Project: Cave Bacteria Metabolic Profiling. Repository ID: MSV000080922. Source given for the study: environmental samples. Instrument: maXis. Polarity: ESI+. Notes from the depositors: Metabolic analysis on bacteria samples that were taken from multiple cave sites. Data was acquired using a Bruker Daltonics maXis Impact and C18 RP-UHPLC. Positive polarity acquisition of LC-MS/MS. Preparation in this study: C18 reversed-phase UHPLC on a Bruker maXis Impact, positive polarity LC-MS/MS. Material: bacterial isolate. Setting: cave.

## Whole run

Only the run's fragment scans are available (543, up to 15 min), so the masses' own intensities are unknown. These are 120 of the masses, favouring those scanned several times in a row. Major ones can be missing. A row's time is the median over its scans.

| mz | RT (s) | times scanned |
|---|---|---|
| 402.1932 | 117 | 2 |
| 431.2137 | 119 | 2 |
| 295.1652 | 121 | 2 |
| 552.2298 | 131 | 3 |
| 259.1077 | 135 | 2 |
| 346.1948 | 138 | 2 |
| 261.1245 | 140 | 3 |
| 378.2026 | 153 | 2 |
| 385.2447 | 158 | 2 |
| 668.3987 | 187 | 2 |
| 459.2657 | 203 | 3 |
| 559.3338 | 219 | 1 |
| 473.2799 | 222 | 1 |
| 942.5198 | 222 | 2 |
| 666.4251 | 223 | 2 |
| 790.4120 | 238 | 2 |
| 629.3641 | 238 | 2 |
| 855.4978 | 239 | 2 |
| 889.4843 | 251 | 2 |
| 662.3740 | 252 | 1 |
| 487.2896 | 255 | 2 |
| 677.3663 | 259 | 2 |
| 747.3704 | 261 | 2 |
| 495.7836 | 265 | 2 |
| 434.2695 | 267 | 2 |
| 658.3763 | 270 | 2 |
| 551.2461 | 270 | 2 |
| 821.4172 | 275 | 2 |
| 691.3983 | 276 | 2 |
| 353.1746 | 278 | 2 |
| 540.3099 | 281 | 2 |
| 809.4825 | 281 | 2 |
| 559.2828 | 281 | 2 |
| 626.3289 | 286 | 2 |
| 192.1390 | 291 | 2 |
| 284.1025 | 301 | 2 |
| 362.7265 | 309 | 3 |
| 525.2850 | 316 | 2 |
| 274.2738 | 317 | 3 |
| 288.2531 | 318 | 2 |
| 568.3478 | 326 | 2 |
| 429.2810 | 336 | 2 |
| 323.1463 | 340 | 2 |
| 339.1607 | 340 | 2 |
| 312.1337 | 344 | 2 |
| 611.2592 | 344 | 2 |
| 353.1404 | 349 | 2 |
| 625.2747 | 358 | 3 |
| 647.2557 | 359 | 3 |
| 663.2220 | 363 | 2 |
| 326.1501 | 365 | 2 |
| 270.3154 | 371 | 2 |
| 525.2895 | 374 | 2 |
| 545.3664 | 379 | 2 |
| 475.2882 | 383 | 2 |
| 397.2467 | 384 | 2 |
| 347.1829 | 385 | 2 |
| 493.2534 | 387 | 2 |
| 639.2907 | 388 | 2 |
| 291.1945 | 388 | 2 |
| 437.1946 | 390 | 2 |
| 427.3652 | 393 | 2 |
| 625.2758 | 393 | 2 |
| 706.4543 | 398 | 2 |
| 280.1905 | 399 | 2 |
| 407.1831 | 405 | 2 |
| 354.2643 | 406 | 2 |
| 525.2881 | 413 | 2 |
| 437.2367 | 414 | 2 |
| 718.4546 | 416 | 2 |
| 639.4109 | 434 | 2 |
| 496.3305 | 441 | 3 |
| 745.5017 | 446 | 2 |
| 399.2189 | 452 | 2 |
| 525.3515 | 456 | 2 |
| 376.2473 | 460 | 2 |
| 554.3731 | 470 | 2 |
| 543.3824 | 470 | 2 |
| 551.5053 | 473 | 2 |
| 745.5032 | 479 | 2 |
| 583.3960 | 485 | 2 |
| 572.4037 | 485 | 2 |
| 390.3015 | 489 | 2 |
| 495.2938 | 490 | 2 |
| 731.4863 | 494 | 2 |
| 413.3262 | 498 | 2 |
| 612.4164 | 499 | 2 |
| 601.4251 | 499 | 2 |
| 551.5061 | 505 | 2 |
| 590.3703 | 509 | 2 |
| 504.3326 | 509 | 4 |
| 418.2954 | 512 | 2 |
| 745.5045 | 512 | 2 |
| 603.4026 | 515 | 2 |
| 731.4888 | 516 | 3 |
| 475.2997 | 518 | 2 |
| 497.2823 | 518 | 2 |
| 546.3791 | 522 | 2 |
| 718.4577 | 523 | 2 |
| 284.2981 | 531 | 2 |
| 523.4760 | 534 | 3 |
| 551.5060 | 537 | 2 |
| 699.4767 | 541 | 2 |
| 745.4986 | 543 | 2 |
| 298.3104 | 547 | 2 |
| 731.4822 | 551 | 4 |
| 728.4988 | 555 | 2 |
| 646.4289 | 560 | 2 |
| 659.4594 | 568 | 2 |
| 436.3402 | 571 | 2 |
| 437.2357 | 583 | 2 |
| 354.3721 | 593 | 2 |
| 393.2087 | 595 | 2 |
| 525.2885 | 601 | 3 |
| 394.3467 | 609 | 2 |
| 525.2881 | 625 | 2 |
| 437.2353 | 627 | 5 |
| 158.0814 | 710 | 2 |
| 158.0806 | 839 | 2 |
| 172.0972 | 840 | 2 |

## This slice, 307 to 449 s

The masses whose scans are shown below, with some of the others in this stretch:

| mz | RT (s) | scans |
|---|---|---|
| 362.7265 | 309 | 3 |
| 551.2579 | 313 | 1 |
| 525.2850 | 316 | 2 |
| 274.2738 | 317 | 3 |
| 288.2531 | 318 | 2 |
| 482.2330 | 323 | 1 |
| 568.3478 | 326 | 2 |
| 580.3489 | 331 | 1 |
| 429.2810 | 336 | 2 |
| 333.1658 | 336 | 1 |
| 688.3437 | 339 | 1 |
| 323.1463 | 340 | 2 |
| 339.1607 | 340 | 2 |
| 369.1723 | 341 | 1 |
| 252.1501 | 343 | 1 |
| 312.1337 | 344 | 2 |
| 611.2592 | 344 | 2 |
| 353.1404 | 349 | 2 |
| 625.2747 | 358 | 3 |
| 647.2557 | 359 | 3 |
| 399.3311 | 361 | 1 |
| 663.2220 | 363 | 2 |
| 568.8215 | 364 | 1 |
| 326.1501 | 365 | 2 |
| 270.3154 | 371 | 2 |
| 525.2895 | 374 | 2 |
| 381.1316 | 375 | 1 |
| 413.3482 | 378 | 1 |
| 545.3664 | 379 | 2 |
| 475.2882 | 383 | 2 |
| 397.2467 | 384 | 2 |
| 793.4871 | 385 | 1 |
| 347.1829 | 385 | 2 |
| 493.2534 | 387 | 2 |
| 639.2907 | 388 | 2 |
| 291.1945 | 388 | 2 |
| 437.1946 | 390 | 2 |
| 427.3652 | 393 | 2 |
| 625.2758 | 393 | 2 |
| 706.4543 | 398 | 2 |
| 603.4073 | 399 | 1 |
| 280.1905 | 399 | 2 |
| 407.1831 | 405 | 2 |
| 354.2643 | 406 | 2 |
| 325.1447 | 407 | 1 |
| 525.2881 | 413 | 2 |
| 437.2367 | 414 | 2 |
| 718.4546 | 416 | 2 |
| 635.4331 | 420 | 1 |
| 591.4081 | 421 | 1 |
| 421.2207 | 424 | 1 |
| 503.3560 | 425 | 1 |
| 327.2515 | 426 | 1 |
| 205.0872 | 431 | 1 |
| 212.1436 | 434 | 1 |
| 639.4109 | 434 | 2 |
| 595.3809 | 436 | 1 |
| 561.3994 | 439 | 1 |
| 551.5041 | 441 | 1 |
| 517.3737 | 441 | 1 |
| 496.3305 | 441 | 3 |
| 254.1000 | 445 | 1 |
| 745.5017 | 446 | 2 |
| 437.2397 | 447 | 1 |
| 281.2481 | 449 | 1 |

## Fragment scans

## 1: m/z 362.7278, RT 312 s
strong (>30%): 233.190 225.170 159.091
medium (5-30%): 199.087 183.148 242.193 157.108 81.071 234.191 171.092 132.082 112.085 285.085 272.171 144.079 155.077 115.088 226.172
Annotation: By mass alone: 115.088 C5H11N2O+, 81.071 C6H9+.

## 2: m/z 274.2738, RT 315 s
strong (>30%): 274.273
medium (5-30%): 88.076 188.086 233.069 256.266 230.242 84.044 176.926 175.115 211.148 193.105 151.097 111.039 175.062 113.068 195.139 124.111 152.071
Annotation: Best ion formula, uncertain: C16H36NO2+.

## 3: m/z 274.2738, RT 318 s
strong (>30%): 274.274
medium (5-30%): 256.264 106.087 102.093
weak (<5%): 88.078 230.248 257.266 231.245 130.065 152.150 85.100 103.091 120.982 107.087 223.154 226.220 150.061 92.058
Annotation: Ion C16H36NO2+, likely [M+H]+ of C16H35NO2; structure open.
Fragment ions:
  274.274 = C16H36NO2+ precursor
  256.264 = C16H34NO+
  230.248 = C14H32NO+
  107.087 = C8H11+
  106.087 = C4H12NO2+
  102.093 = C5H12NO+
  85.100 = C6H13+
Ranked candidates:
  32% Lauryldiethanolamine, CCCCCCCCCCCCN(CCO)CCO as [M+H]+
  16% Palmitic acid, CCCCCCCCCCCCCCCC(=O)O as [M+NH4]+
  52% none of these

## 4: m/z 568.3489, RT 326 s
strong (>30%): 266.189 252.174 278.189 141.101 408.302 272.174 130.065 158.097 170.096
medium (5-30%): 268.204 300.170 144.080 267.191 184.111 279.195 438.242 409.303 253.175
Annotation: Unassigned.

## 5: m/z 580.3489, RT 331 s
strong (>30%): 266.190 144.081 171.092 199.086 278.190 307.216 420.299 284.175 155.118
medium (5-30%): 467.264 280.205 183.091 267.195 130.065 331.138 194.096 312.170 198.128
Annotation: No annotation.

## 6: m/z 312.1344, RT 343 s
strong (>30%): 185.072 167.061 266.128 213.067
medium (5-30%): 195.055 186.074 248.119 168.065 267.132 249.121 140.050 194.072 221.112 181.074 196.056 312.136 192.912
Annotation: Tentatively CC(C)C(NC(=O)c1cc2c(cn1)[nH]c1ccccc12)C(=O)O (C17H17N3O3, [M+H]+).
Fragment ions:
  312.136 = C17H18N3O3+ precursor
  266.128 = C16H16N3O+
  248.119 = C16H14N3+
  213.067 = C12H9N2O2+
  195.055 = C12H7N2O+
  194.072 = C12H8N3+
  185.072 = C11H9N2O+
  181.074 = C12H9N2+
  167.061 = C11H7N2+
  140.050 = C10H6N+
Ranked candidates for C17H17N3O3 [M+H]+:
  57% CC(C)C(NC(=O)c1cc2c(cn1)[nH]c1ccccc12)C(=O)O
  5% CC(C)C(NC(=O)c1nccc2c1[nH]c1ccccc12)C(=O)O (in silico)
  38% none of these

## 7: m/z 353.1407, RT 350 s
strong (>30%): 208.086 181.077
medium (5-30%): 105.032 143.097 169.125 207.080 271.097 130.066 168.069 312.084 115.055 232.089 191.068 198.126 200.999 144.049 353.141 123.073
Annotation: Best ion formula, uncertain: C22H17N4O+. This scan alone may not settle the call.

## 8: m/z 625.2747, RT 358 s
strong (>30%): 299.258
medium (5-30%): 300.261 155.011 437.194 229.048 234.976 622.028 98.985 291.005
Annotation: Ion C24H51O14P2+, likely [M+H]+ of C24H50O14P2; structure open. Likely class: Glycerophospholipids.
Fragment ions:
  299.258 = C18H35O3+
  234.976 = C3H9O8P2+
  155.011 = C3H8O5P+
  98.985 = H4O4P+
Ranked candidates for C24H50O14P2 [M+H]+:
  9% CCC(C)CCCCCCCCCCC(=O)OCC(O)COP(=O)(O)OCC(O)COP(=O)(O)OCC(O)CO (in silico)
  5% CCCCCCCCCCCCCCC(=O)OCC(O)COP(=O)(O)OCC(O)COP(=O)(O)OCC(O)CO (in silico)
  4% CC(C)CCCCCCCCCCCC(=O)OCC(O)COP(=O)(O)OCC(O)COP(=O)(O)OCC(O)CO (in silico)
  82% none of these

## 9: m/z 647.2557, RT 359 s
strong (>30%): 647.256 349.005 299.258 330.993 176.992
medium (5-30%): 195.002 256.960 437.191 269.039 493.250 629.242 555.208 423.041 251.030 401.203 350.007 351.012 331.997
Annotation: Elutes with scan 8, and the two masses fit one molecule, C24H50O14P2, as [M+H]+ there and [M+Na]+ here. So this ion is probably C24H50NaO14P2+.
Fragment ions:
  647.256 = C24H50NaO14P2+ precursor
  629.242 = C24H48NaO13P2+
  299.258 = C18H35O3+
  195.002 = C3H9NaO6P+
  176.992 = C3H7NaO5P+
Ranked candidates for C24H50O14P2 [M+Na]+:
  7% CCC(C)CCCCCCCCCCC(=O)OCC(O)COP(=O)(O)OCC(O)COP(=O)(O)OCC(O)CO (in silico)
  3% CCCCCCCCCCCCCCC(=O)OCC(O)COP(=O)(O)OCC(O)COP(=O)(O)OCC(O)CO (in silico)
  90% none of these

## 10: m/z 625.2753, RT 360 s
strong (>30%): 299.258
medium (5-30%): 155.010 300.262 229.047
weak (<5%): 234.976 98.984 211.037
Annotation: Ion C24H51O14P2+, likely [M+H]+ of C24H50O14P2; structure open. Likely class: Glycerophospholipids.
Fragment ions:
  299.258 = C18H35O3+
  229.047 = C6H14O7P+
  155.010 = C3H8O5P+
  98.984 = H4O4P+
Ranked candidates for C24H50O14P2 [M+H]+:
  9% CCC(C)CCCCCCCCCCC(=O)OCC(O)COP(=O)(O)OCC(O)COP(=O)(O)OCC(O)CO (in silico)
  5% CCCCCCCCCCCCCCC(=O)OCC(O)COP(=O)(O)OCC(O)COP(=O)(O)OCC(O)CO (in silico)
  4% CC(C)CCCCCCCCCCCC(=O)OCC(O)COP(=O)(O)OCC(O)COP(=O)(O)OCC(O)CO (in silico)
  82% none of these

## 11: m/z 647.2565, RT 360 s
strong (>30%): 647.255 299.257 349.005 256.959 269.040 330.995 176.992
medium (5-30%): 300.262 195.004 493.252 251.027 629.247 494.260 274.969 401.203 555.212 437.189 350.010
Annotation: Appears at about the same time as scan 8, and the two masses fit one molecule, C24H50O14P2, as [M+H]+ there and [M+Na]+ here. That would make the ion C24H50NaO14P2+.
Fragment ions:
  647.255 = C24H50NaO14P2+ precursor
  629.247 = C24H48NaO13P2+
  299.257 = C18H35O3+
  176.992 = C3H7NaO5P+
Ranked candidates for C24H50O14P2 [M+Na]+:
  7% CCC(C)CCCCCCCCCCC(=O)OCC(O)COP(=O)(O)OCC(O)COP(=O)(O)OCC(O)CO (in silico)
  3% CCCCCCCCCCCCCCC(=O)OCC(O)COP(=O)(O)OCC(O)COP(=O)(O)OCC(O)CO (in silico)
  90% none of these

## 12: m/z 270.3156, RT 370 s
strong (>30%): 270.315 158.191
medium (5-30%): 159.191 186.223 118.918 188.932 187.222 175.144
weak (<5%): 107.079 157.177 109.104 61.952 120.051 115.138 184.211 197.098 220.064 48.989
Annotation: Best ion formula, uncertain: C18H40N+.

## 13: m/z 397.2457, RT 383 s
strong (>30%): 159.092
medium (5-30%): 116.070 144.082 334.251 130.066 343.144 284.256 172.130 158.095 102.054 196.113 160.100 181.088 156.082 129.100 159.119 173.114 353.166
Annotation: By mass alone: 116.070 C5H10NO2+, 102.054 C4H8NO2+.

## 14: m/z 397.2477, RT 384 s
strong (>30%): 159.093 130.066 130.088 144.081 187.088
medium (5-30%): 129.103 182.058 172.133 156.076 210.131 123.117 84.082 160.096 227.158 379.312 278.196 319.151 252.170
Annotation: By mass alone: 130.088 C6H12NO2+, 84.082 C5H10N+. Often a marker: 84.082 (lysine or pipecolate immonium); isomers are possible.

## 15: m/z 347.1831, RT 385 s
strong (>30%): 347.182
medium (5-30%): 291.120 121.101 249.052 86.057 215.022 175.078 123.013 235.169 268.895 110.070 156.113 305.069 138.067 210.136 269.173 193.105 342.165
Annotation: Best ion formula, uncertain: C18H28NaO5+. This ion alone may not settle the call.

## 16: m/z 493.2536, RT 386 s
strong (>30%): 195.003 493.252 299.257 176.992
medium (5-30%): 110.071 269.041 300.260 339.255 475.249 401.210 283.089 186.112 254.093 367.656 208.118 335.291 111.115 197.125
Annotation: A weak lead: LPG 15:0, C21H43O9P, [M+Na]+.
Fragment ions:
  493.252 = C21H43NaO9P+ precursor
  475.249 = C21H41NaO8P+
  335.291 = C20H40NaO2+
  299.257 = C18H35O3+
  283.089 = C8H21NaO7P+
  195.003 = C3H9NaO6P+
  176.992 = C3H7NaO5P+
  111.115 = C8H15+

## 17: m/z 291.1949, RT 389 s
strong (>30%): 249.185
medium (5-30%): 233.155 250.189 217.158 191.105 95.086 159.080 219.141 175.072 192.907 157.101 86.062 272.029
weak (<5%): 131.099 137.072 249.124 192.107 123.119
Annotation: Best ion formula, uncertain: C18H27O3+.
Fragment ions:
  249.185 = C16H25O2+
  233.155 = C15H21O2+
  219.141 = C14H19O2+
  217.158 = C15H21O+
  191.105 = C12H15O2+
  159.080 = C11H11O+
  157.101 = C12H13+
  95.086 = C7H11+

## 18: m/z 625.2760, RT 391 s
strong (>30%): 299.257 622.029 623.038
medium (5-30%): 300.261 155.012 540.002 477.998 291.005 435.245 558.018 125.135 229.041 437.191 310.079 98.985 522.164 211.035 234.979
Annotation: Ion C24H51O14P2+, likely [M+H]+ of C24H50O14P2; structure open. Much of the strong signal is not assigned to this ion.

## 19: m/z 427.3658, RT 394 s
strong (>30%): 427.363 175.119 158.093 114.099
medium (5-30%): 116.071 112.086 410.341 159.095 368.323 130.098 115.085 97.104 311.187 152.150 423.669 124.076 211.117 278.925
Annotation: Ion C23H47N4O3+, likely [M+H]+ of C23H46N4O3; structure open.
Fragment ions:
  427.363 = C23H47N4O3+ precursor
  410.341 = C23H44N3O3+
  211.117 = C9H15N4O2+
  175.119 = C6H15N4O2+
  158.093 = C6H12N3O2+
  130.098 = C5H12N3O+
  124.076 = C7H10NO+
  116.071 = C5H10NO2+
  115.085 = C5H11N2O+
  112.086 = C5H10N3+

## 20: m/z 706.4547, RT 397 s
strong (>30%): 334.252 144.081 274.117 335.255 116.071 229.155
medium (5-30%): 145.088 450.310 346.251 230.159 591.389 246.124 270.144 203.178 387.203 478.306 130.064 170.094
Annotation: By mass alone: 116.071 C5H10NO2+.

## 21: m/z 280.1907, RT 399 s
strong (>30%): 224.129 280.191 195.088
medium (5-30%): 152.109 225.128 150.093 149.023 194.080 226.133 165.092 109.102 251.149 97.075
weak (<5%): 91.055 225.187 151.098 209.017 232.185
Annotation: Ion C16H26NO3+, likely [M+H]+ of C16H25NO3; structure open.
Fragment ions:
  280.191 = C16H26NO3+ precursor
  225.187 = C14H25O2+
  224.129 = C12H18NO3+
  194.080 = C10H12NO3+
  165.092 = C10H13O2+
  152.109 = C9H14NO+
  150.093 = C9H12NO+
  149.023 = C8H5O3+
  109.102 = C8H13+
  91.055 = C7H7+

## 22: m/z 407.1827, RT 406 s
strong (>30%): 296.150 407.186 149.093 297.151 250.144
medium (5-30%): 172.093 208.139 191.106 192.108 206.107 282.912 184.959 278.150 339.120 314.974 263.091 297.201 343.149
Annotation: Mass differences fit C5H8 to 339.120.

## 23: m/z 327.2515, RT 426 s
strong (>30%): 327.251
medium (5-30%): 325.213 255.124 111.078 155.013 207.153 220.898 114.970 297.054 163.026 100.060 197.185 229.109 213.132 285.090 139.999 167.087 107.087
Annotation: Best ion formula, uncertain: C19H35O4+. This ion alone may not settle the call. Much of the strong signal is not assigned to this ion.

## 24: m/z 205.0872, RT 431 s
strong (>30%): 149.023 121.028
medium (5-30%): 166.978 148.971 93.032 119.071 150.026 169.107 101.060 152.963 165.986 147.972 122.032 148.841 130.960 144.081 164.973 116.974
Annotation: Composition C12H13O3+; not identified further. This scan alone may not settle the call.
Fragment ions:
  149.023 = C8H5O3+
  121.028 = C7H5O2+
  101.060 = C5H9O2+
  93.032 = C6H5O+

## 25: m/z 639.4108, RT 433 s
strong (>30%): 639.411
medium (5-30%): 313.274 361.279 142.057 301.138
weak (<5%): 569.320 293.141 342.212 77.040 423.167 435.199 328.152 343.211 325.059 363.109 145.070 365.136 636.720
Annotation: Best ion formula, uncertain: C33H60NaO10+. This ion alone may not settle the call.

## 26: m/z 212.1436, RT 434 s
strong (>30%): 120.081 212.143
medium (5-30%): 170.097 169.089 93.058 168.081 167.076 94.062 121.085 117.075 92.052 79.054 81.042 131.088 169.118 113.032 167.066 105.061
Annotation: Ion C15H18N+, likely [M+H]+ of C15H17N; structure open.
Fragment ions:
  212.143 = C15H18N+ precursor
  170.097 = C12H12N+
  168.081 = C12H10N+
  120.081 = C8H10N+
  79.054 = C6H7+
Ranked candidates for C15H17N [M+H]+:
  15% N-phenyl-4-propan-2-ylaniline, CC(C)c1ccc(Nc2ccccc2)cc1
  85% none of these

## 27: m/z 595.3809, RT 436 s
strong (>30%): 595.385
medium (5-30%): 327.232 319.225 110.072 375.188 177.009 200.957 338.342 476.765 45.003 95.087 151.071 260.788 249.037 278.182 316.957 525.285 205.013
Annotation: Best ion formula, uncertain: C31H56NaO9+. This ion alone may not settle the call.

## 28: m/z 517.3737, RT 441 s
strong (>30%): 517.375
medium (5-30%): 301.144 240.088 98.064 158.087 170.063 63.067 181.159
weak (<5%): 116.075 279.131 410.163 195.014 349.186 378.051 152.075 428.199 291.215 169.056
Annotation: Best ion formula, uncertain: C26H54NaO8+. This ion alone may not settle the call.

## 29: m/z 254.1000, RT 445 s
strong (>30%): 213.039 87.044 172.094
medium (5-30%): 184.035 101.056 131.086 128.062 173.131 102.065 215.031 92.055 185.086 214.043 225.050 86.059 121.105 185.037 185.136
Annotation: By mass alone: 87.044 C4H7O2+, 86.059 C4H8NO+.

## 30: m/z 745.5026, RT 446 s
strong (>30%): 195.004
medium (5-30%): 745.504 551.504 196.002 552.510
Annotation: Best ion formula, uncertain: C38H75NaO10P+.

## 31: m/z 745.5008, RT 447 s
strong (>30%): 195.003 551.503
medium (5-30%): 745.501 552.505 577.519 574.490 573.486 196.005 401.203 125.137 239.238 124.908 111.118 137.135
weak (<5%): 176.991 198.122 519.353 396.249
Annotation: Ion C38H75NaO10P+, likely [M+Na]+ of C38H75O10P; structure open. Likely class: Glycerophospholipids.
Fragment ions:
  745.501 = C38H75NaO10P+ precursor
  239.238 = C16H31O+
  195.003 = C3H9NaO6P+
  111.118 = C8H15+

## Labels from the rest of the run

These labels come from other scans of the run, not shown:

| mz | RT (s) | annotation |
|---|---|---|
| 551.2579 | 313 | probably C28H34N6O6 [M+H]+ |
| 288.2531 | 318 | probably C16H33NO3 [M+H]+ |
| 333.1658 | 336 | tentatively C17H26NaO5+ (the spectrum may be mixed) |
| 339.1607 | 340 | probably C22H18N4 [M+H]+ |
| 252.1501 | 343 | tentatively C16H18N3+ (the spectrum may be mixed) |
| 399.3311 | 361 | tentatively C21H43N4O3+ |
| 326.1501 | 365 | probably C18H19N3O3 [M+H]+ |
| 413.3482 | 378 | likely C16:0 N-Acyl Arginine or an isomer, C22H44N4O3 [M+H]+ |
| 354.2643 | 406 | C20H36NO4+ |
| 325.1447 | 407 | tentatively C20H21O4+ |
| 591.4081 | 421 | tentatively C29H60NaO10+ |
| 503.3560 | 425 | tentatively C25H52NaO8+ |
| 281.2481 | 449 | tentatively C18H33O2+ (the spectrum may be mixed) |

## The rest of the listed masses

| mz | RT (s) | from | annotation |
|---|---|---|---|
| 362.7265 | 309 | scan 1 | unassigned |
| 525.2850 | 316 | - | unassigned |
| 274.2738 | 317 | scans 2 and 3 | probably C16H35NO2 [M+H]+ |
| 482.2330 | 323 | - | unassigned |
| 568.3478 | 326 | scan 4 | unassigned |
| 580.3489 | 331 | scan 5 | unassigned |
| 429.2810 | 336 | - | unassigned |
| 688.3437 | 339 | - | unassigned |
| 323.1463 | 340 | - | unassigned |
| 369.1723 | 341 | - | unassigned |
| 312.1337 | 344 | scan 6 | tentatively CC(C)C(NC(=O)c1cc2c(cn1)[nH]c1ccccc12)C(=O)O, C17H17N3O3 [M+H]+ |
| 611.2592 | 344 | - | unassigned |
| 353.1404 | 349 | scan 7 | tentatively C22H17N4O+ |
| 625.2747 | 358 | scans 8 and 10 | probably C24H50O14P2 [M+H]+ |
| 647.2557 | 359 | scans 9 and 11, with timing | probably [M+Na]+ of the molecule that gives 625.2747 (C24H50O14P2) |
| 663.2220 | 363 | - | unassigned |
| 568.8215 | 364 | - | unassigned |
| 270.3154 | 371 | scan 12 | tentatively C18H40N+ |
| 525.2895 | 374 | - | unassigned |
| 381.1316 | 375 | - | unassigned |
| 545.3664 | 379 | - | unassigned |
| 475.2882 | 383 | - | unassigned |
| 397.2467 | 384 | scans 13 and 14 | unassigned |
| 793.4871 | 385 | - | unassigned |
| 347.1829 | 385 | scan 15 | tentatively C18H28NaO5+ |
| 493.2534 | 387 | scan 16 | tentatively LPG 15:0, C21H43O9P [M+Na]+ |
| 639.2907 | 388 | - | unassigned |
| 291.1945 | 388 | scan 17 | tentatively C18H27O3+ |
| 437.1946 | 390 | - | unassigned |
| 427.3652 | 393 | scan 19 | probably C23H46N4O3 [M+H]+ |
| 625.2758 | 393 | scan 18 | probably C24H50O14P2 [M+H]+ (the spectrum may be mixed) |
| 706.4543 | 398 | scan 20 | unassigned |
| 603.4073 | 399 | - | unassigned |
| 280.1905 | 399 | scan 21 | probably C16H25NO3 [M+H]+ |
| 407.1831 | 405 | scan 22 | unassigned |
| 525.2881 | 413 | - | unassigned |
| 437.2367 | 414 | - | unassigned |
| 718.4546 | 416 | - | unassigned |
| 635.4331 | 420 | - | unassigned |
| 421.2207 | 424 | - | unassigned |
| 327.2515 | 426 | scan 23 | tentatively C19H35O4+ (the spectrum may be mixed) |
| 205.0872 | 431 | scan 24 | probably C12H13O3+ |
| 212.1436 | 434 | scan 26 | probably C15H17N [M+H]+ |
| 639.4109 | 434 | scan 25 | tentatively C33H60NaO10+ |
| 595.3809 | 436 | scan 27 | tentatively C31H56NaO9+ |
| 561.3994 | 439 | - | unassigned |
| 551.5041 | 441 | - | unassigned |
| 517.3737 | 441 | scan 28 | tentatively C26H54NaO8+ |
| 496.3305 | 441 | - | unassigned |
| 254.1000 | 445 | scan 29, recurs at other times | unassigned (perhaps background, or a peak's tail) |
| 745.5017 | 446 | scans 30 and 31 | probably C38H75O10P [M+Na]+ |
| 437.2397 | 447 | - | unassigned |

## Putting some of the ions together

- At 358 s, 2 masses probably come from one molecule, C24H50O14P2: 625.2747 [M+H]+ and 647.2557 [M+Na]+.